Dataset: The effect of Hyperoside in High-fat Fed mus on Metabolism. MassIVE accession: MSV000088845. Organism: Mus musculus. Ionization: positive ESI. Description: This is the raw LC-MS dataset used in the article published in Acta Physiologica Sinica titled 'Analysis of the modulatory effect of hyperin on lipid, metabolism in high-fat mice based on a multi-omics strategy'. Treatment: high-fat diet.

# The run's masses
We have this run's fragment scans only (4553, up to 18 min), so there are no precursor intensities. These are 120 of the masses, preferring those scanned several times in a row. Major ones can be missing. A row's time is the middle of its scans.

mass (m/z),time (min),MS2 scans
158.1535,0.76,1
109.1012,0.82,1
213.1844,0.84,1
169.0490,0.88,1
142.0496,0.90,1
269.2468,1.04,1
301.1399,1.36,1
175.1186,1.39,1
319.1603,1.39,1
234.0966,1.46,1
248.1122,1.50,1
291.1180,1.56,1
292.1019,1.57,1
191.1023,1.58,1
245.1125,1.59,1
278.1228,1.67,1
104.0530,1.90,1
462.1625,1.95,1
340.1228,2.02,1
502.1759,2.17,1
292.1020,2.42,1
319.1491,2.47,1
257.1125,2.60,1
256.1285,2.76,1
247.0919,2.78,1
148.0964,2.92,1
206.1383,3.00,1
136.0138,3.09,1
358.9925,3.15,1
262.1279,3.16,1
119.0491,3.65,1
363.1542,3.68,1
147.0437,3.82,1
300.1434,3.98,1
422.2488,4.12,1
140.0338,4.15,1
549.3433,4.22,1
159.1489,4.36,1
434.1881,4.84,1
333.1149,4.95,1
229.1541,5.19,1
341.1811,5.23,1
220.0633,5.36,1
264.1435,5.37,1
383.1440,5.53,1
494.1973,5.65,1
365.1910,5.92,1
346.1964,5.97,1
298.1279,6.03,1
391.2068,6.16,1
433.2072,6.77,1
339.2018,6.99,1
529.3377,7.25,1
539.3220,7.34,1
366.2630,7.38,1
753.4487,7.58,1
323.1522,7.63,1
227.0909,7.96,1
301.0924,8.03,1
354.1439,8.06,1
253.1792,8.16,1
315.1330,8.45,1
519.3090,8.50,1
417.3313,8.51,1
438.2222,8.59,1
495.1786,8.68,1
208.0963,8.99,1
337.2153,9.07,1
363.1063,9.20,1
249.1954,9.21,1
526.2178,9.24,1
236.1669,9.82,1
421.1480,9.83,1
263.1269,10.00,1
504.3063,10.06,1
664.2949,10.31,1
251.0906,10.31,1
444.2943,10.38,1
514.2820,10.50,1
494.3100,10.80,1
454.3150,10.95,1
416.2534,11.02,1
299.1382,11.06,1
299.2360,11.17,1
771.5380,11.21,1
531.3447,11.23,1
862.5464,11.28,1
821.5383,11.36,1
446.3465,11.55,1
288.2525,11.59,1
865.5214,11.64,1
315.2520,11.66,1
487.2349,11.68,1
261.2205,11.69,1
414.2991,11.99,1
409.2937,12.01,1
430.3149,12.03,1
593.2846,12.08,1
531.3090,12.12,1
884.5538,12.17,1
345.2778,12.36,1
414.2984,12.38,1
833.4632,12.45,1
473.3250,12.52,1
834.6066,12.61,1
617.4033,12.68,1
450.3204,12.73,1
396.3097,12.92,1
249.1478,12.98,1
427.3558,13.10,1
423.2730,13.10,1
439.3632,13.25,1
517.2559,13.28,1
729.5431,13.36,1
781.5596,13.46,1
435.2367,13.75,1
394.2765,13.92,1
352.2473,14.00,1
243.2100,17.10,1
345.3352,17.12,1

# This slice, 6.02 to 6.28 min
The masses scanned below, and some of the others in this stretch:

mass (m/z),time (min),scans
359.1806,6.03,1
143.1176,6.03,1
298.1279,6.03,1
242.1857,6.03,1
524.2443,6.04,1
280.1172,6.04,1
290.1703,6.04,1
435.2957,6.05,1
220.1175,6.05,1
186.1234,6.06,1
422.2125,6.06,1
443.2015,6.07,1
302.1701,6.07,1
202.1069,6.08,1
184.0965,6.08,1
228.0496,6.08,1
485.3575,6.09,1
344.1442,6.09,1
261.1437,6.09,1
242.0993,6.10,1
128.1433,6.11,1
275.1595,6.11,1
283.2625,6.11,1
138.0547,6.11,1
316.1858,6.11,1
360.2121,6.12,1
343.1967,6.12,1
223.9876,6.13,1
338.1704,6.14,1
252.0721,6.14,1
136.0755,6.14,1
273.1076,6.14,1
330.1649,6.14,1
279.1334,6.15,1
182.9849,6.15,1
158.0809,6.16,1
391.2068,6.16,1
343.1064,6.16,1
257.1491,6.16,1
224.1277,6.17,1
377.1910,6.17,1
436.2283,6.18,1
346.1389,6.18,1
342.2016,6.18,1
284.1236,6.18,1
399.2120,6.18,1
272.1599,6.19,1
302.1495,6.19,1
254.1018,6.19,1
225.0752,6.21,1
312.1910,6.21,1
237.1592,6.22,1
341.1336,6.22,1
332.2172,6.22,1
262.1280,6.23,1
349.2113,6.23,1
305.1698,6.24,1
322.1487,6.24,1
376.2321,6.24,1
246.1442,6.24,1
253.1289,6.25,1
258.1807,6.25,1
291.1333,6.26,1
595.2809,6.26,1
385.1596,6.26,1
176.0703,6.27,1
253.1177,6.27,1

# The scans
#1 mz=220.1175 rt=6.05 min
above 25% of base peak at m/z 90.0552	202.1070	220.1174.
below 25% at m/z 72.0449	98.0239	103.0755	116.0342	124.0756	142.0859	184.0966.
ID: Putatively pantothenic acid (C9H17NO5, [M+H]+): CC(C)(CO)C(O)C(=O)NCCC(=O)O. Class: Organooxygen compounds.
Fragment ions: m/z 72.0449 C3H6NO+; m/z 90.0552 C3H8NO2+; m/z 98.0239 C4H4NO2+; m/z 103.0755 C5H11O2+ (piece *C(O)C(C)(C)CO); m/z 116.0342 C4H6NO3+ (piece *C(=O)NCCC(=O)O); m/z 124.0756 C7H10NO+; m/z 142.0859 C7H12NO2+ (C2H6O3 lost); m/z 184.0966 C9H14NO3+ (2 H2O lost); m/z 202.1070 C9H16NO4+ (H2O lost); m/z 220.1174 C9H18NO5+ (precursor)

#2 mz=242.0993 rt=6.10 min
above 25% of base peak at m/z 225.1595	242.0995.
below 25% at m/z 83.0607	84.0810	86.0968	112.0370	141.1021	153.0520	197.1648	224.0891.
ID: Elutes with scan 1, and the two masses fit one molecule, C9H17NO5, as [M+H]+ there and [M+Na]+ here. That would make the ion C9H17NNaO5+.

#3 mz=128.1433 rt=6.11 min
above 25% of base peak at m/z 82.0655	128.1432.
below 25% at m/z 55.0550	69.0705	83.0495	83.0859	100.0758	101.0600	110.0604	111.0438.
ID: Ion formula C8H18N+; adduct and structure open.

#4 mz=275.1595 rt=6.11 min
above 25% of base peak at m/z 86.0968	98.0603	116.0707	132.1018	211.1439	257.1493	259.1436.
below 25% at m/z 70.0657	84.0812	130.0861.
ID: Ion formula C12H23N2O5+; adduct and structure open. This ion alone may not settle the call. (p = 0.97).
Fragment ions: m/z 70.0657 C4H8N+; m/z 84.0812 C5H10N+; m/z 86.0968 C5H12N+; m/z 98.0603 C5H8NO+; m/z 116.0707 C5H10NO2+; m/z 130.0861 C6H12NO2+; m/z 132.1018 C6H14NO2+; m/z 211.1439 C11H19N2O2+ (CH2O2 + H2O lost); m/z 257.1493 C12H21N2O4+ (H2O lost)

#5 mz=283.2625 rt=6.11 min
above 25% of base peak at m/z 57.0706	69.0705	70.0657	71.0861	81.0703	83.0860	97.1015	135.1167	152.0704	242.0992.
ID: By mass alone: 97.1015 C7H13+, 83.0860 C6H11+, 81.0703 C6H9+. Formula: undetermined. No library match.

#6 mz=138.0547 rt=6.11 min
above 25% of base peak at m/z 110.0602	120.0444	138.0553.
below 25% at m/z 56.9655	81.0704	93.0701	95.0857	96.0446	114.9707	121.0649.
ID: Ion formula C7H8NO2+; adduct and structure open. (p = 0.99).
Fragment ions: m/z 96.0446 C5H6NO+ (C2H2O lost); m/z 110.0602 C6H8NO+ (CO lost); m/z 120.0444 C7H6NO+ (H2O lost); m/z 138.0553 C7H8NO2+ (precursor)

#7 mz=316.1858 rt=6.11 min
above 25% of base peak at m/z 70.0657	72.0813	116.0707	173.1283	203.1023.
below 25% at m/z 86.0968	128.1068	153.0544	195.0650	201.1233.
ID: Likely formula C14H25N3O5 ([M+H]+, ion C14H26N3O5+). (p = 0.94). Likely class: Carboxylic acids and derivatives.
Fragment ions: m/z 70.0657 C4H8N+; m/z 72.0813 C4H10N+; m/z 86.0968 C5H12N+; m/z 116.0707 C5H10NO2+; m/z 128.1068 C7H14NO+; m/z 153.0544 C8H9O3+; m/z 173.1283 C8H17N2O2+; m/z 201.1233 C9H17N2O3+; m/z 203.1023 C8H15N2O4+
Candidates for C14H25N3O5 [M+H]+, with the chance of each: Ser-Ile-Pro, CCC(C)C(NC(=O)C(N)CO)C(=O)N1CCCC1C(=O)O 22%; Ser-Leu-Pro, CC(C)CC(NC(=O)C(N)CO)C(=O)N1CCCC1C(=O)O 17%; something else 61%

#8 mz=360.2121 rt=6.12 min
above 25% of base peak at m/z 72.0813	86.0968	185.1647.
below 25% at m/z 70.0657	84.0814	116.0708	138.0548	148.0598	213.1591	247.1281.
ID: Likely formula C16H29N3O6 ([M+H]+, ion C16H30N3O6+). (p = 0.94). Likely class: Polypeptides.
Fragment ions: m/z 70.0657 C4H8N+; m/z 72.0813 C4H10N+; m/z 84.0814 C5H10N+; m/z 86.0968 C5H12N+; m/z 116.0708 C5H10NO2+; m/z 138.0548 C7H8NO2+; m/z 148.0598 C5H10NO4+; m/z 185.1647 C10H21N2O+; m/z 213.1591 C11H21N2O2+; m/z 247.1281 C10H19N2O5+
Candidates for C16H29N3O6 [M+H]+, with the chance of each: Ile-Val-Glu, CCC(C)C(N)C(=O)NC(C(=O)NC(CCC(=O)O)C(=O)O)C(C)C 48%; Leu-Val-Glu, CC(C)CC(N)C(=O)NC(C(=O)NC(CCC(=O)O)C(=O)O)C(C)C 6%; Val-Ile-Glu, CCC(C)C(NC(=O)C(N)C(C)C)C(=O)NC(CCC(=O)O)C(=O)O 4%; something else 42%

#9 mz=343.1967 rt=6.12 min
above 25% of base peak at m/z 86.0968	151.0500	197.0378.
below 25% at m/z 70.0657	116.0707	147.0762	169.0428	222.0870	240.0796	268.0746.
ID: By mass alone: 147.0762 C5H11N2O3+, 116.0707 C5H10NO2+, 86.0968 C5H12N+. Possible markers: 86.0968 (leucine or isoleucine immonium). Formula: undetermined. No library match.

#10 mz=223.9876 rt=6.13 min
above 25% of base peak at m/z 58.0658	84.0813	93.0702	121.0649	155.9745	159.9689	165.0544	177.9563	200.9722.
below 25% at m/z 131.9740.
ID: Formula: undetermined. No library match.

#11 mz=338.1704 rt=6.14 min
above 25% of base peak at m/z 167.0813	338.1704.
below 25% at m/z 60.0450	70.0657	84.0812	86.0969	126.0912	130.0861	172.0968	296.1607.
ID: Best ion formula, uncertain: C16H24N3O5+. (p = 0.72).
Fragment ions: m/z 60.0450 C2H6NO+; m/z 70.0657 C4H8N+; m/z 84.0812 C5H10N+; m/z 86.0969 C5H12N+; m/z 126.0912 C7H12NO+; m/z 130.0861 C6H12NO2+; m/z 167.0813 C8H11N2O2+; m/z 172.0968 C8H14NO3+; m/z 296.1607 C14H22N3O4+ (C2H2O lost); m/z 338.1704 C16H24N3O5+ (precursor)

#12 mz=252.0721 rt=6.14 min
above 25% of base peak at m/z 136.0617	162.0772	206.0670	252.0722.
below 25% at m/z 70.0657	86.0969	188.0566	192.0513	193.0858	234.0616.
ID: Tentatively 2-(9H-purin-6-ylamino)butanedioic acid, O=C(O)CC(Nc1ncnc2[nH]cnc12)C(=O)O (C9H9N5O4, [M+H]+). (p = 0.55). Likely class: Carboxylic acids and derivatives.
Fragment ions: m/z 136.0617 C5H6N5+; m/z 162.0772 C7H8N5+ (C2H2O4 lost); m/z 188.0566 C8H6N5O+ (CH2O2 + H2O lost); m/z 192.0513 C7H6N5O2+ (C2H4O2 lost); m/z 206.0670 C8H8N5O2+ (CH2O2 lost); m/z 234.0616 C9H8N5O3+ (H2O lost); m/z 252.0722 C9H10N5O4+ (precursor)
Candidates for C9H9N5O4 [M+H]+, with the chance of each: 2-(9H-purin-6-ylamino)butanedioic acid, O=C(O)CC(Nc1ncnc2[nH]cnc12)C(=O)O 55%; something else 45%

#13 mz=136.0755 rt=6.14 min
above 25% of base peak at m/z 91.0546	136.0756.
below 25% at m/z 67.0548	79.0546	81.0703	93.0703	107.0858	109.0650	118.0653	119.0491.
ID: Ion formula C8H10NO+; adduct and structure open. (p = 1.00).
Fragment ions: m/z 79.0546 C6H7+ (C2H3NO lost); m/z 81.0703 C6H9+ (C2HNO lost); m/z 91.0546 C7H7+ (CH3NO lost); m/z 93.0703 C7H9+ (HNCO lost); m/z 109.0650 C7H9O+ (HCN lost); m/z 118.0653 C8H8N+ (H2O lost); m/z 119.0491 C8H7O+ (NH3 lost); m/z 136.0756 C8H10NO+ (precursor)

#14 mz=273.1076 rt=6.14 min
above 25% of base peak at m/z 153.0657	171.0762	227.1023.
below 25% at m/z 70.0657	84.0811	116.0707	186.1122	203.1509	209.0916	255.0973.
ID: Likely formula C11H16N2O6 ([M+H]+, ion C11H17N2O6+). (p = 0.94).
Fragment ions: m/z 70.0657 C4H8N+; m/z 84.0811 C5H10N+; m/z 116.0707 C5H10NO2+; m/z 153.0657 C7H9N2O2+; m/z 171.0762 C7H11N2O3+; m/z 186.1122 C9H16NO3+ (C2HNO3 lost); m/z 209.0916 C10H13N2O3+ (CH2O2 + H2O lost); m/z 227.1023 C10H15N2O4+ (CH2O2 lost); m/z 255.0973 C11H15N2O5+ (H2O lost)

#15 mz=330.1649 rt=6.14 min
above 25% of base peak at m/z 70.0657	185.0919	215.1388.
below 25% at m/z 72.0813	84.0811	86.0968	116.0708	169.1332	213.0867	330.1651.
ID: Likely formula C14H23N3O6 ([M+H]+, ion C14H24N3O6+). (p = 0.96).
Fragment ions: m/z 70.0657 C4H8N+; m/z 72.0813 C4H10N+; m/z 84.0811 C5H10N+; m/z 86.0968 C5H12N+; m/z 116.0708 C5H10NO2+; m/z 169.1332 C9H17N2O+; m/z 185.0919 C8H13N2O3+; m/z 213.0867 C9H13N2O4+; m/z 215.1388 C10H19N2O3+; m/z 330.1651 C14H24N3O6+ (precursor)

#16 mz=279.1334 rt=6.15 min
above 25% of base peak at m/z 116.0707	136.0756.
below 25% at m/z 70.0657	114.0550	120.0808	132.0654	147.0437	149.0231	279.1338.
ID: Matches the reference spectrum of tyrosyl-proline. Formula C14H18N2O4, ion [M+H]+, structure C(=O)(O)C1CCCN1C(=O)C(N)Cc1ccc(O)cc1. Class: Carboxylic acids and derivatives.
Fragment ions: m/z 70.0657 C4H8N+ pyrrolinium (proline/pyrrolidine immonium); m/z 114.0550 C5H8NO2+ (piece *N1CCCC1C(=O)O); m/z 116.0707 C5H10NO2+ (piece *N1CCCC1C(=O)O); m/z 136.0756 C8H10NO+ tyrosine immonium; m/z 147.0437 C9H7O2+; m/z 149.0231 C8H5O3+; m/z 279.1338 C14H19N2O4+ (precursor)

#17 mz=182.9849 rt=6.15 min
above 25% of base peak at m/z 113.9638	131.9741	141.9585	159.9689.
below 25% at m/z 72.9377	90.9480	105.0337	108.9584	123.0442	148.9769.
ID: Likely inorganic or metal-containing ion. (p = 0.80)

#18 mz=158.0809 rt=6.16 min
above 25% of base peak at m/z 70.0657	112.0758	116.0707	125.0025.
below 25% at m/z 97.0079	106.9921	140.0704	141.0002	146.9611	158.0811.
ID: [M+H]+ of C7H11NO3, probably N-acetylproline, CC(=O)N1CCCC1C(=O)O. (p = 0.74).
Fragment ions: m/z 70.0657 C4H8N+ pyrrolinium (proline/pyrrolidine immonium); m/z 112.0758 C6H10NO+ (CH2O2 lost); m/z 116.0707 C5H10NO2+ (C2H2O lost); m/z 140.0704 C7H10NO2+ (H2O lost); m/z 158.0811 C7H12NO3+ (precursor)
Candidates for C7H11NO3 [M+H]+, with the chance of each: N-acetylproline, CC(=O)N1CCCC1C(=O)O 74%; something else 26%

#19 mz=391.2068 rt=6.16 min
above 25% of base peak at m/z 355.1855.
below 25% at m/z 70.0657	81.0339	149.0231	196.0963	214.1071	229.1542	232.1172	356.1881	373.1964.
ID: Likely formula C17H30N2O8 ([M+H]+, ion C17H31N2O8+). (p = 0.96). Likely class: Carboxylic acids and derivatives.
Fragment ions: m/z 70.0657 C4H8N+; m/z 81.0339 C5H5O+; m/z 149.0231 C8H5O3+; m/z 196.0963 C10H14NO3+; m/z 214.1071 C10H16NO4+; m/z 229.1542 C11H21N2O3+; m/z 355.1855 C17H27N2O6+ (2 H2O lost); m/z 373.1964 C17H29N2O7+ (H2O lost)
Candidates for C17H30N2O8 [M+H]+, with the chance of each: CC(C)CC(NC(=O)C1CCCN1CC(=O)C(O)C(O)C(O)CO)C(=O)O (in silico) 11%; CCC(C)C(NC(=O)C1CCCN1CC(=O)C(O)C(O)C(O)CO)C(=O)O (in silico) 3%; something else 86%

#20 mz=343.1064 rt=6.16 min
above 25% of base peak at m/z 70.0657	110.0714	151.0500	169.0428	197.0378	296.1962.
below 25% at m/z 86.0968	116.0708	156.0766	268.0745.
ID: Neutral losses: C2H5NO2 to 268.0745. By mass alone: 156.0766 C6H10N3O2+, 116.0708 C5H10NO2+, 110.0714 C5H8N3+, 86.0968 C5H12N+. Possible markers: 110.0714 (histidine immonium), 86.0968 (leucine or isoleucine immonium). Candidate ion formulas, none certain: C13H19N4O5S+, score 0.14. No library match.

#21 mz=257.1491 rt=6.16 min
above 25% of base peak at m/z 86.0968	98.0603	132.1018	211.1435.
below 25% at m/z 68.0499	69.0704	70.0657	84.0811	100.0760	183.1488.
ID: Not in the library, but it fragments like Pro-ile (CCC(C)C(NC(=O)C1CCCN1)C(=O)O) offset by +27.9949 = +CO. Likely C12H20N2O4, observed as [M+H]+. Treat the relationship as a lead only.
Fragment ions: m/z 69.0704 C5H9+; m/z 70.0657 C4H8N+; m/z 84.0811 C5H10N+; m/z 86.0968 C5H12N+; m/z 98.0603 C5H8NO+; m/z 100.0760 C5H10NO+; m/z 132.1018 C6H14NO2+; m/z 183.1488 C10H19N2O+ (C2H2O3 lost); m/z 211.1435 C11H19N2O2+ (CH2O2 lost)

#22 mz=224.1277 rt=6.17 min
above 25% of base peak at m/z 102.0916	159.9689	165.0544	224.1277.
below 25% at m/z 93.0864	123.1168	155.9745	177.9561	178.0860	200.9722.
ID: Best ion formula, uncertain: C12H18NO3+. (p = 0.86).
Fragment ions: m/z 102.0916 C5H12NO+; m/z 123.1168 C9H15+; m/z 165.0544 C9H9O3+ (C3H9N lost); m/z 178.0860 C10H12NO2+ (C2H6O lost); m/z 224.1277 C12H18NO3+ (precursor)

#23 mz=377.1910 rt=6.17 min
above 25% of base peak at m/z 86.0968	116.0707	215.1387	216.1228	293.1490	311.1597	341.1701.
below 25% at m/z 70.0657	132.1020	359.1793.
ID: Likely formula C16H28N2O8 ([M+H]+, ion C16H29N2O8+). (p = 0.87). Likely class: Carboxylic acids and derivatives.
Fragment ions: m/z 70.0657 C4H8N+; m/z 86.0968 C5H12N+; m/z 116.0707 C5H10NO2+; m/z 132.1020 C6H14NO2+; m/z 215.1387 C10H19N2O3+; m/z 216.1228 C10H18NO4+; m/z 293.1490 C15H21N2O4+; m/z 311.1597 C15H23N2O5+; m/z 341.1701 C16H25N2O6+ (2 H2O lost)
Candidates for C16H28N2O8 [M+H]+, with the chance of each: CC(C)C(NCC(=O)C(O)C(O)C(O)CO)C(=O)N1CCCC1C(=O)O (in silico) 9%; CC(C)C(NCC1(O)OC(CO)C(O)C1O)C(=O)N1CCCC1C(=O)O (in silico) 5%; something else 86%

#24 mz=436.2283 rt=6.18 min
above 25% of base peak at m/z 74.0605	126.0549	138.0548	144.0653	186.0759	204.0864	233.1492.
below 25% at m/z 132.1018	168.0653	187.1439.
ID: Likely formula C18H33N3O9 ([M+H]+, ion C18H34N3O9+). (p = 1.00). Likely class: Organooxygen compounds.
Fragment ions: m/z 74.0605 C3H8NO+; m/z 126.0549 C6H8NO2+; m/z 132.1018 C6H14NO2+; m/z 138.0548 C7H8NO2+; m/z 144.0653 C6H10NO3+; m/z 168.0653 C8H10NO3+; m/z 186.0759 C8H12NO4+; m/z 187.1439 C9H19N2O2+; m/z 204.0864 C8H14NO5+; m/z 233.1492 C10H21N2O4+
Candidates for C18H33N3O9 [M+H]+, with the chance of each: CC(=O)NC1C(OC(C)C(N)C(=O)NC(CC(C)C)C(=O)O)OC(CO)C(O)C1O (in silico) 10%; CCC(C)C(NC(=O)C(N)C(C)OC1OC(CO)C(O)C(O)C1NC(C)=O)C(=O)O (in silico) 6%; something else 84%

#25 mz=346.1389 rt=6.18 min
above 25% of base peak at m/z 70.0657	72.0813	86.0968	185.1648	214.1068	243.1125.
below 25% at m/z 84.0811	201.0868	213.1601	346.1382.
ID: By mass alone: 86.0968 C5H12N+, 84.0811 C5H10N+. Possible markers: 86.0968 (leucine or isoleucine immonium). Formula: undetermined. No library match.

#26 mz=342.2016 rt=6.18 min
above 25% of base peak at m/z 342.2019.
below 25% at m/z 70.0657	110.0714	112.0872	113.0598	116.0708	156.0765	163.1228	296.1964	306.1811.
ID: Best ion formula, uncertain: C16H28N3O5+. (p = 0.80).
Fragment ions: m/z 70.0657 C4H8N+; m/z 110.0714 C5H8N3+; m/z 112.0872 C5H10N3+; m/z 113.0598 C6H9O2+; m/z 116.0708 C5H10NO2+; m/z 156.0765 C6H10N3O2+; m/z 163.1228 C10H15N2+; m/z 296.1964 C15H26N3O3+ (CH2O2 lost); m/z 306.1811 C16H24N3O3+ (2 H2O lost); m/z 342.2019 C16H28N3O5+ (precursor)

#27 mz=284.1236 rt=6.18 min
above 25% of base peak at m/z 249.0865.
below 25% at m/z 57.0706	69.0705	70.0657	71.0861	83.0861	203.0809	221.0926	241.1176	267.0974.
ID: Ion formula C12H18N3O5+; adduct and structure open. (p = 1.00). Likely class: Carboxylic acids and derivatives.
Fragment ions: m/z 57.0706 C4H9+; m/z 69.0705 C5H9+; m/z 70.0657 C4H8N+; m/z 71.0861 C5H11+; m/z 83.0861 C6H11+; m/z 203.0809 C11H11N2O2+; m/z 241.1176 C11H17N2O4+ (HNCO lost); m/z 249.0865 C12H13N2O4+ (H2O + NH3 lost); m/z 267.0974 C12H15N2O5+ (NH3 lost)

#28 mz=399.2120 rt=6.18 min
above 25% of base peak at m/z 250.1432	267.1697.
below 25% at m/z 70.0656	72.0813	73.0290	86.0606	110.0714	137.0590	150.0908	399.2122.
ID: Neutral losses: C5H8O4 to 267.1697. Candidate ion formulas, none certain: C19H31N2O7+, score 0.63. Under C19H31N2O7+: assigned ions: 267.1697 C14H23N2O3+, 250.1432 C14H20NO3+, 150.0908 C9H12NO+, 137.0590 C8H9O2+, 86.0606 C4H8NO+, 73.0290 C3H5O2+, 72.0813 C4H10N+, 70.0656 C4H8N+. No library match.

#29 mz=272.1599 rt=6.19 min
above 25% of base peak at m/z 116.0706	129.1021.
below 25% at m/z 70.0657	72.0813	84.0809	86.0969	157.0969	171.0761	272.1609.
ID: Likely formula C12H21N3O4 ([M+H]+, ion C12H22N3O4+). (p = 0.99).
Fragment ions: m/z 70.0657 C4H8N+; m/z 72.0813 C4H10N+; m/z 84.0809 C5H10N+; m/z 86.0969 C5H12N+; m/z 116.0706 C5H10NO2+; m/z 129.1021 C6H13N2O+; m/z 157.0969 C7H13N2O2+; m/z 171.0761 C7H11N2O3+; m/z 272.1609 C12H22N3O4+ (precursor)
Candidates for C12H21N3O4 [M+H]+, with the chance of each: Val-Gly-Pro, CC(C)C(N)C(=O)NCC(=O)N1CCCC1C(=O)O 8%; Gly-Val-Pro, CC(C)C(NC(=O)CN)C(=O)N1CCCC1C(=O)O 8%; something else 84%

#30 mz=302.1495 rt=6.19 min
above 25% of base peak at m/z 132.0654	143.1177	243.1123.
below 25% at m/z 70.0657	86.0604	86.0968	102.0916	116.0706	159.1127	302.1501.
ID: Candidate ion formulas, none certain: C16H20N3O3+, score 0.56. If right, neutral C16H19N3O3, [M+H]+. Under C16H20N3O3+: peaks explained: 243.1123 C14H15N2O2+, 159.1127 C7H15N2O2+, 143.1177 C7H15N2O+, 132.0654 C5H10NO3+, 116.0706 C5H10NO2+, 102.0916 C5H12NO+, 86.0968 C5H12N+, 86.0604 C4H8NO+, 70.0657 C4H8N+. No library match.

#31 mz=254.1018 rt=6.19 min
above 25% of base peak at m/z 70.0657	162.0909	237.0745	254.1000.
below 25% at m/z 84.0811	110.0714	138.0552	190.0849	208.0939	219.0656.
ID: Neutral losses: H2O + NH3 to 219.0656. By mass alone: 138.0552 C7H8NO2+, 110.0714 C5H8N3+, 84.0811 C5H10N+. Possible markers: 110.0714 (histidine immonium), 84.0811 (lysine or pipecolate immonium). Formula: undetermined. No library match.

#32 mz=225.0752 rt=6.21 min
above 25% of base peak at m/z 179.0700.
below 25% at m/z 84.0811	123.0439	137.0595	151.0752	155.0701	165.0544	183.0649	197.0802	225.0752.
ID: Likely formula C11H12O5 ([M+H]+, ion C11H13O5+). (p = 0.93).
Fragment ions: m/z 137.0595 C8H9O2+ (C3H4O3 lost); m/z 151.0752 C9H11O2+ (C2H2O3 lost); m/z 165.0544 C9H9O3+ (C2H4O2 lost); m/z 179.0700 C10H11O3+ (CH2O2 lost); m/z 183.0649 C9H11O4+ (C2H2O lost); m/z 197.0802 C10H13O4+ (CO lost); m/z 225.0752 C11H13O5+ (precursor)

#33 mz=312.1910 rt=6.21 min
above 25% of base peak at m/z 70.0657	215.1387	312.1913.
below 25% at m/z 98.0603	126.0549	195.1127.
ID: Likely formula C15H25N3O4 ([M+H]+, ion C15H26N3O4+). (p = 0.97). Likely class: Polypeptides.
Fragment ions: m/z 70.0657 C4H8N+; m/z 98.0603 C5H8NO+; m/z 126.0549 C6H8NO2+; m/z 195.1127 C10H15N2O2+; m/z 215.1387 C10H19N2O3+ (C5H7NO lost); m/z 312.1913 C15H26N3O4+ (precursor)
Candidates for C15H25N3O4 [M+H]+, with the chance of each: Pro-Pro-Val, CC(C)C(NC(=O)C1CCCN1C(=O)C1CCCN1)C(=O)O 39%; Val-pro-pro, CC(C)C(N)C(=O)N1CCCC1C(=O)N1CCCC1C(=O)O 11%; Pro-Val-Pro, CC(C)C(NC(=O)C1CCCN1)C(=O)N1CCCC1C(=O)O 7%; something else 43%

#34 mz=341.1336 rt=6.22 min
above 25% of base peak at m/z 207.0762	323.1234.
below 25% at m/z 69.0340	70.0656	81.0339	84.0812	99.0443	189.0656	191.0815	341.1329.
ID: Best ion formula, uncertain: C15H21N2O7+. (p = 0.57).
Fragment ions: m/z 69.0340 C4H5O+; m/z 70.0656 C4H8N+; m/z 81.0339 C5H5O+; m/z 84.0812 C5H10N+; m/z 99.0443 C5H7O2+; m/z 189.0656 C10H9N2O2+; m/z 191.0815 C10H11N2O2+; m/z 207.0762 C10H11N2O3+; m/z 323.1234 C15H19N2O6+ (H2O lost); m/z 341.1329 C15H21N2O7+ (precursor)
Candidates for C15H20N2O7 [M+H]+, with the chance of each: Cc1cc2[nH]c(=O)c(=O)n(CC(O)C(O)C(O)CO)c2cc1CO (in silico) 12%; something else 88%

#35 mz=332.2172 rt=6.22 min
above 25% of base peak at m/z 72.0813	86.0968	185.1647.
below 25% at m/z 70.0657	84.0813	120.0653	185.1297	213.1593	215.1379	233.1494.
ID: Likely formula C15H29N3O5 ([M+H]+, ion C15H30N3O5+). (p = 0.97).
Fragment ions: m/z 70.0657 C4H8N+; m/z 72.0813 C4H10N+; m/z 86.0968 C5H12N+; m/z 120.0653 C4H10NO3+; m/z 185.1647 C10H21N2O+; m/z 213.1593 C11H21N2O2+; m/z 215.1379 C10H19N2O3+
Candidates for C15H29N3O5 [M+H]+, with the chance of each: Leu-Val-Thr, CC(C)CC(N)C(=O)NC(C(=O)NC(C(=O)O)C(C)O)C(C)C 9%; Ile-Val-Thr, CCC(C)C(N)C(=O)NC(C(=O)NC(C(=O)O)C(C)O)C(C)C 3%; something else 88%

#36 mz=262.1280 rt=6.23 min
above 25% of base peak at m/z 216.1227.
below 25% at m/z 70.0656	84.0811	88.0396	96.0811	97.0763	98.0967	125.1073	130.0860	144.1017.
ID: Likely formula C11H19NO6 ([M+H]+, ion C11H20NO6+). (p = 0.94). Likely class: Carboxylic acids and derivatives.
Fragment ions: m/z 84.0811 C5H10N+; m/z 88.0396 C3H6NO2+; m/z 96.0811 C6H10N+; m/z 98.0967 C6H12N+; m/z 130.0860 C6H12NO2+; m/z 144.1017 C7H14NO2+; m/z 216.1227 C10H18NO4+ (CH2O2 lost)

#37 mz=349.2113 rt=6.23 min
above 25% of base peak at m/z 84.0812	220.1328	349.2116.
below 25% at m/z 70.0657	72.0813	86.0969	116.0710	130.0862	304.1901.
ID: Formula C19H28N2O4 ([M+H]+), rings plus double bonds: 7. No structure assigned.
Fragment ions: m/z 70.0657 C4H8N+; m/z 72.0813 C4H10N+; m/z 84.0812 C5H10N+; m/z 86.0969 C5H12N+; m/z 130.0862 C6H12NO2+; m/z 220.1328 C13H18NO2+; m/z 304.1901 C18H26NO3+ (CH3NO lost); m/z 349.2116 C19H29N2O4+ (precursor)

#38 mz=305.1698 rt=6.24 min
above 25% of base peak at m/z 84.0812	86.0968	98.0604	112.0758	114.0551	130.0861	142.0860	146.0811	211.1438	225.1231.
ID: Likely formula C13H24N2O6 ([M+H]+, ion C13H25N2O6+). (p = 0.92).
Fragment ions: m/z 84.0812 C5H10N+; m/z 86.0968 C5H12N+; m/z 98.0604 C5H8NO+; m/z 112.0758 C6H10NO+; m/z 114.0551 C5H8NO2+; m/z 130.0861 C6H12NO2+; m/z 142.0860 C7H12NO2+; m/z 146.0811 C6H12NO3+; m/z 211.1438 C11H19N2O2+ (C2H6O4 lost); m/z 225.1231 C11H17N2O3+

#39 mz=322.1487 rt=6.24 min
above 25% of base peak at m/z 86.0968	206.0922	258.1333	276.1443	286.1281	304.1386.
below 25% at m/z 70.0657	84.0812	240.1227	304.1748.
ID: Likely formula C13H23NO8 ([M+H]+, ion C13H24NO8+). (p = 0.94). Likely class: Carboxylic acids and derivatives.
Fragment ions: m/z 70.0657 C4H8N+; m/z 84.0812 C5H10N+; m/z 86.0968 C5H12N+; m/z 240.1227 C12H18NO4+; m/z 258.1333 C12H20NO5+ (CH2O2 + H2O lost); m/z 276.1443 C12H22NO6+ (CH2O2 lost); m/z 286.1281 C13H20NO6+ (2 H2O lost); m/z 304.1386 C13H22NO7+ (H2O lost)

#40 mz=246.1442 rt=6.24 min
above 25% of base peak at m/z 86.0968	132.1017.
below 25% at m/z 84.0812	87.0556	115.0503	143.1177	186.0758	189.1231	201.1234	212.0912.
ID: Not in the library, but it fragments like aspartylleucine (CC(C)CC(NC(=O)C(N)CC(=O)O)C(=O)O) offset by -0.9840 = +HN -O. That gives C10H19N3O4 ([M+H]+). Probably O replaced by NH (such as acid to amide); the site is not known. Treat the relationship as a lead only.
Fragment ions: m/z 84.0812 C5H10N+; m/z 86.0968 C5H12N+; m/z 87.0556 C3H7N2O+; m/z 115.0503 C4H7N2O2+; m/z 132.1017 C6H14NO2+; m/z 143.1177 C7H15N2O+; m/z 189.1231 C8H17N2O3+ (C2H3NO lost); m/z 201.1234 C9H17N2O3+ (CH3NO lost)

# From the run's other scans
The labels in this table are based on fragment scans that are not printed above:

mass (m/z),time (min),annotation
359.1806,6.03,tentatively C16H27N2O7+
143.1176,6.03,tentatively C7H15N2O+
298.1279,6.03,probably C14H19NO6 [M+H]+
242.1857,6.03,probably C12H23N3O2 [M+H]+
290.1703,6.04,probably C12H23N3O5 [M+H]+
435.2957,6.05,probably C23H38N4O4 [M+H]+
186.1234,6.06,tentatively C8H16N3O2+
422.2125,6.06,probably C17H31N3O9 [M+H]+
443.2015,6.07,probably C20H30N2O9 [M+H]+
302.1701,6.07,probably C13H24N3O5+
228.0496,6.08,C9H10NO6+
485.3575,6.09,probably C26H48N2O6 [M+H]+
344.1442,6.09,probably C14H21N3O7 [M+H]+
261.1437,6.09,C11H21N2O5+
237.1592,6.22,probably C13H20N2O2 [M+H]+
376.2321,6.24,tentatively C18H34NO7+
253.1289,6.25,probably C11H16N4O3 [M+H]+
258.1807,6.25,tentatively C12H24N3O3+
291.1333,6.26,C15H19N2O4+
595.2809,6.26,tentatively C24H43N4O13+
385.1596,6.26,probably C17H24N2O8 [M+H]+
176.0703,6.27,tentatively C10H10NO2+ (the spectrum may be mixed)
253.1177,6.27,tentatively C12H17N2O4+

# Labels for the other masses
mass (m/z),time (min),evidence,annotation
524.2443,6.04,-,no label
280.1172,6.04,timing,probably [M+H-H2O]+ of the molecule that gives 298.1279 (C14H19NO6)
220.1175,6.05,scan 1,"putatively pantothenic acid, C9H17NO5 [M+H]+"
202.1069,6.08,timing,probably [M+H-H2O]+ of the molecule that gives 220.1175 (putatively pantothenic acid)
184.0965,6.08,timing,probably [M+H-2H2O]+ of the molecule that gives 220.1175 (putatively pantothenic acid)
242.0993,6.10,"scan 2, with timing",probably [M+Na]+ of the molecule that gives 220.1175 (putatively pantothenic acid)
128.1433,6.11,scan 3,probably C8H18N+
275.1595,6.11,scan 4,probably C12H23N2O5+
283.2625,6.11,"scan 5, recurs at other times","no label (perhaps background, or a peak's tail)"
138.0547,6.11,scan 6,C7H8NO2+
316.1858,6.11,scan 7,probably C14H25N3O5 [M+H]+
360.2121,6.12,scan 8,probably C16H29N3O6 [M+H]+
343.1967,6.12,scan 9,no label
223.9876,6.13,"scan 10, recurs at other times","no label (perhaps background, or a peak's tail)"
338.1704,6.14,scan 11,tentatively C16H24N3O5+
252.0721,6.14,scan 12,"tentatively 2-(9H-purin-6-ylamino)butanedioic acid, C9H9N5O4 [M+H]+"
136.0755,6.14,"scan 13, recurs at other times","C8H10NO+ (perhaps background, or a peak's tail)"
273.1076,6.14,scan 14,probably C11H16N2O6 [M+H]+
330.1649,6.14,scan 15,probably C14H23N3O6 [M+H]+
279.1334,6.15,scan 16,"putatively tyrosyl-proline, C14H18N2O4 [M+H]+"
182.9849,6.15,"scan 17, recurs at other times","probably an inorganic or metal-containing ion (perhaps background, or a peak's tail)"
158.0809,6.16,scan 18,"likely N-acetylproline, C7H11NO3 [M+H]+"
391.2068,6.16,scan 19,probably C17H30N2O8 [M+H]+
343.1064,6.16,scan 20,no label
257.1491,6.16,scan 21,probably C12H20N2O4 [M+H]+
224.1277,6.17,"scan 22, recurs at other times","tentatively C12H18NO3+ (perhaps background, or a peak's tail)"
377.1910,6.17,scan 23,probably C16H28N2O8 [M+H]+
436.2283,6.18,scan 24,probably C18H33N3O9 [M+H]+
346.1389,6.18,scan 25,no label
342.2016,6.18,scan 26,tentatively C16H28N3O5+
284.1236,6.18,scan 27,C12H18N3O5+
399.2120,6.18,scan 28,no label
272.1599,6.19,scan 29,probably C12H21N3O4 [M+H]+
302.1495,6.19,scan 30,no label
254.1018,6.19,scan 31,no label
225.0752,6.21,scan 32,probably C11H12O5 [M+H]+
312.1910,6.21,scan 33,probably C15H25N3O4 [M+H]+
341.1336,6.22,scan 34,tentatively C15H21N2O7+
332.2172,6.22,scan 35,probably C15H29N3O5 [M+H]+
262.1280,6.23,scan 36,probably C11H19NO6 [M+H]+
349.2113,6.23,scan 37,probably C19H28N2O4 [M+H]+
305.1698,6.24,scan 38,probably C13H24N2O6 [M+H]+
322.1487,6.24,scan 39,probably C13H23NO8 [M+H]+
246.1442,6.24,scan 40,probably C10H19N3O4 [M+H]+

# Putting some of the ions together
- At 6.03 min, 2 masses probably come from one molecule, C14H19NO6: 298.1279 [M+H]+ and 280.1172 [M+H-H2O]+.
- At 6.05 min, 4 masses probably come from one molecule, putatively pantothenic acid (C9H17NO5): 220.1175 [M+H]+, 242.0993 [M+Na]+, 202.1069 [M+H-H2O]+ and 184.0965 [M+H-2H2O]+.